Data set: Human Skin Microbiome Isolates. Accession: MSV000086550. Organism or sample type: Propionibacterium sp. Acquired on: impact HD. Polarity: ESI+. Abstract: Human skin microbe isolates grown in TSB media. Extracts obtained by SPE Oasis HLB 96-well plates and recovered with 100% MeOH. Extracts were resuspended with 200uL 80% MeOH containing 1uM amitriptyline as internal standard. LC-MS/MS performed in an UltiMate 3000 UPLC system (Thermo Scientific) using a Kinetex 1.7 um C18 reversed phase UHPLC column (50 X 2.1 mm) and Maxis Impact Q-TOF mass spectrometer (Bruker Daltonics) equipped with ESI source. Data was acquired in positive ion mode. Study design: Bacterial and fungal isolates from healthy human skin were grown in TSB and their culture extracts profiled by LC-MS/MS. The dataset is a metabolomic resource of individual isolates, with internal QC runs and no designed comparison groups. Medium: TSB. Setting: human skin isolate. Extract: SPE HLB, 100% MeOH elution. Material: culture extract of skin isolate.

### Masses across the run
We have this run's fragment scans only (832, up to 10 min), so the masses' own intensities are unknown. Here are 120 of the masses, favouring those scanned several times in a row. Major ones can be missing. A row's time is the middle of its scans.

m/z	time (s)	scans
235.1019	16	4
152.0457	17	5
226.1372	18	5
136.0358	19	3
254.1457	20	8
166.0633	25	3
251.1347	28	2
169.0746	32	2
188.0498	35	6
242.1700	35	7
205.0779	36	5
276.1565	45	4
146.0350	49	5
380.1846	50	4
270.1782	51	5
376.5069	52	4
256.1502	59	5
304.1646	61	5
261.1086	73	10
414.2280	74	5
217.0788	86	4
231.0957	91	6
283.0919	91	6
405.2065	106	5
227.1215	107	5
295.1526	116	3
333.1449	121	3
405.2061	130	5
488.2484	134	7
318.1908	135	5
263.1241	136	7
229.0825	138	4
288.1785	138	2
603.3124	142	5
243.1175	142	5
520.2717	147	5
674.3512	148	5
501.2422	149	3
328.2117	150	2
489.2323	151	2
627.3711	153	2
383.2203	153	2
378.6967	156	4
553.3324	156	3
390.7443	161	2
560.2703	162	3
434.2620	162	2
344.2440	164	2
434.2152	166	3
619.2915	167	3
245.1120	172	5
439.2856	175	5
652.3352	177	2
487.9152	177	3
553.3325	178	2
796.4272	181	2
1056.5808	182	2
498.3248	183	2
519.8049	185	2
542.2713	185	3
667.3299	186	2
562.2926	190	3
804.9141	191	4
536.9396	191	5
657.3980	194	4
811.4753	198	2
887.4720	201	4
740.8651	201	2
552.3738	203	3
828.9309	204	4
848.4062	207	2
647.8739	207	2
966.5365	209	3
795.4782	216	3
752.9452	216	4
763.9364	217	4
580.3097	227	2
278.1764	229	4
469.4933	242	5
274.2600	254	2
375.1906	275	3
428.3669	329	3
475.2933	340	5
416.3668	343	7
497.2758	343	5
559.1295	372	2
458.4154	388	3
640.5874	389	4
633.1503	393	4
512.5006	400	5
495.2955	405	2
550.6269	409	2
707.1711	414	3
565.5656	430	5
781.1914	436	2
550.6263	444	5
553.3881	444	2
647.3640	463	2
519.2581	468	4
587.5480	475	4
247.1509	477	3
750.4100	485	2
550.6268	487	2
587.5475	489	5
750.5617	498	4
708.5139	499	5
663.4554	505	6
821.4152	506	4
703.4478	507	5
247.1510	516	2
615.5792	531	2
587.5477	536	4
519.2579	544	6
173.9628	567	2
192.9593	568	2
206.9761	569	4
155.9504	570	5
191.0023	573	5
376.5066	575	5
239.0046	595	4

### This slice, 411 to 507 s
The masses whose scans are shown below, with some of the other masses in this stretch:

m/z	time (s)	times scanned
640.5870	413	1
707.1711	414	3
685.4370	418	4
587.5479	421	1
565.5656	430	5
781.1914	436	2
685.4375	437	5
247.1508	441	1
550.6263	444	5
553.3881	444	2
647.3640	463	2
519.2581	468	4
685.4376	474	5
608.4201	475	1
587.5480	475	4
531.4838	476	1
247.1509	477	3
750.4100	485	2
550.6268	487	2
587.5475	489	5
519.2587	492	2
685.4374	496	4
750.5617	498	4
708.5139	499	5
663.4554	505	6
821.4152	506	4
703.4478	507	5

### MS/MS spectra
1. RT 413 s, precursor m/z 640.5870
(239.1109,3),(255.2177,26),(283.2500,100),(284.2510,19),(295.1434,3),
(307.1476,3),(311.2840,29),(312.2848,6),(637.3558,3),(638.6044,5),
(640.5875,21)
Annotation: Ion formula probably C39H78NO5+. (p = 0.69)

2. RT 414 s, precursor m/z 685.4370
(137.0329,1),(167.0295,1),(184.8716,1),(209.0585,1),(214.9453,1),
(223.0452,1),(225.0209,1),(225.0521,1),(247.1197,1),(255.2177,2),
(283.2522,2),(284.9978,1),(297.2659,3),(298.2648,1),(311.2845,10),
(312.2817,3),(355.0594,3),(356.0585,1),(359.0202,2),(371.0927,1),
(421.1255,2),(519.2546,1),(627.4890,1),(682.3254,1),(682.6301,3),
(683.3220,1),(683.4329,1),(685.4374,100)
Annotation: Composition C42H63NaO4P+; not identified further. This ion alone may not settle the call.

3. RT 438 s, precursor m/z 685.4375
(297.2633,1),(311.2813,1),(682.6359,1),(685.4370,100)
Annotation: Ion formula probably C37H67O7P2+. A better scan would help confirm this.

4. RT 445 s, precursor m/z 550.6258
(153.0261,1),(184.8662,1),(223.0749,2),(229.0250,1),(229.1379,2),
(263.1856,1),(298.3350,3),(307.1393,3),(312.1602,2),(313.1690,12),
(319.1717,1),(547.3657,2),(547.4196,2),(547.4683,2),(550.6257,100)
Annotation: Likely inorganic or metal-containing ion. A better scan would help confirm this. (p = 0.53)

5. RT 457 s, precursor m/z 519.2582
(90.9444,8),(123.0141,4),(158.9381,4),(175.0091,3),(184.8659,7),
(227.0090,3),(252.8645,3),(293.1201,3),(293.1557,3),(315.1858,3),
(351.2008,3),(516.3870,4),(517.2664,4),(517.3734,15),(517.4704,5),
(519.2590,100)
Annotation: Ion formula probably C27H34F3N4O3+. A better scan would help confirm this.

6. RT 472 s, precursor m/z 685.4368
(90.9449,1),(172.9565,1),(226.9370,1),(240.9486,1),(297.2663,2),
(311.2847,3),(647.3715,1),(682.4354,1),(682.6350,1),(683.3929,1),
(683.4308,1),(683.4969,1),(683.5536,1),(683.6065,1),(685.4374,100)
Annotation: Composition C42H63NaO4P+; not identified further. This ion alone may not settle the call.

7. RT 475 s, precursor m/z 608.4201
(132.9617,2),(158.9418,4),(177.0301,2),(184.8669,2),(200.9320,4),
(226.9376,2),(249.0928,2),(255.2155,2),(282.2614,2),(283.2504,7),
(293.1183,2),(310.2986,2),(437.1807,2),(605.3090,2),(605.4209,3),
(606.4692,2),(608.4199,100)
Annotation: Ion formula probably C31H64NO6P2+. A better scan would help confirm this.

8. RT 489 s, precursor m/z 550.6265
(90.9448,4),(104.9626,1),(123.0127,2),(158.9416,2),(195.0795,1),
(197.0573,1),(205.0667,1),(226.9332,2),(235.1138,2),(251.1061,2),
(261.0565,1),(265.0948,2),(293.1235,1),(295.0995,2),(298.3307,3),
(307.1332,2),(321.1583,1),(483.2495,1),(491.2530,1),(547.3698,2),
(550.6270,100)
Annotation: Likely inorganic or metal-containing ion. A better scan would help confirm this. (p = 0.78)

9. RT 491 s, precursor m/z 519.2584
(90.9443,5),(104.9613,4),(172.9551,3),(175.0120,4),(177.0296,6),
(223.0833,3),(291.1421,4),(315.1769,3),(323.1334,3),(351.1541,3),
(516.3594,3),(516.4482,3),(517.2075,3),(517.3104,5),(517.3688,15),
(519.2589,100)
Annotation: Ion formula probably C27H34F3N4O3+. A better scan would help confirm this.

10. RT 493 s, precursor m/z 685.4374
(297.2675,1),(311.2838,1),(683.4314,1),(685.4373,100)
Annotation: [M+Na]+ of C42H63O4P; best candidate, uncertain: Tris(2,4-di-tert-butylphenyl)phosphate, CC(C)(C)c1ccc(OP(=O)(Oc2ccc(C(C)(C)C)cc2C(C)(C)C)Oc2ccc(C(C)(C)C)cc2C(C)(C)C)c(C(C)(C)C)c1. (p = 0.61) Class: Organic phosphoric acids and derivatives. This ion alone may not settle the call.

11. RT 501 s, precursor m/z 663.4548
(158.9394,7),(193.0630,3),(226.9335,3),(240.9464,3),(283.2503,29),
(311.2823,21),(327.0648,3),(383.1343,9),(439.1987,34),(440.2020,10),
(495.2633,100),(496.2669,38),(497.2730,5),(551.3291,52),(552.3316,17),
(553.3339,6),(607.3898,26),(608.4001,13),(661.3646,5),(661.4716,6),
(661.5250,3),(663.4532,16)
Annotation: Composition C42H64O4P+; not identified further. A better scan would help confirm this.

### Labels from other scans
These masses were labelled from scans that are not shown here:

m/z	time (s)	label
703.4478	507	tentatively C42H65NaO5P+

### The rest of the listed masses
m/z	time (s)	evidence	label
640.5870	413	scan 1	tentatively C39H78NO5+
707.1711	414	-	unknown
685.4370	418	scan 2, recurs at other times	probably C42H63NaO4P+ (perhaps background, or a peak's tail)
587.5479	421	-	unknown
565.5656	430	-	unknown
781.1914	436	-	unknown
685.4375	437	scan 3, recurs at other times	tentatively C37H67O7P2+ (perhaps background, or a peak's tail)
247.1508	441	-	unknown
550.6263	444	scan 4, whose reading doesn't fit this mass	unknown
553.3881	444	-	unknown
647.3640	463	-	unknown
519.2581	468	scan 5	tentatively C27H34F3N4O3+
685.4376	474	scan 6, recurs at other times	probably C42H63NaO4P+ (perhaps background, or a peak's tail)
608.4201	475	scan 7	tentatively C31H64NO6P2+
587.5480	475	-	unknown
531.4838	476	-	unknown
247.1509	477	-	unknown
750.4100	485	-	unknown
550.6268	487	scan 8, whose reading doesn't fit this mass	unknown
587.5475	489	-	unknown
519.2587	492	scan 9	tentatively C27H34F3N4O3+
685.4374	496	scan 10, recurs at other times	tentatively Tris(2,4-di-tert-butylphenyl)phosphate, C42H63O4P [M+Na]+, usually a lab contaminant (perhaps background, or a peak's tail)
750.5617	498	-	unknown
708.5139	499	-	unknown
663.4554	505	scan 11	probably C42H64O4P+
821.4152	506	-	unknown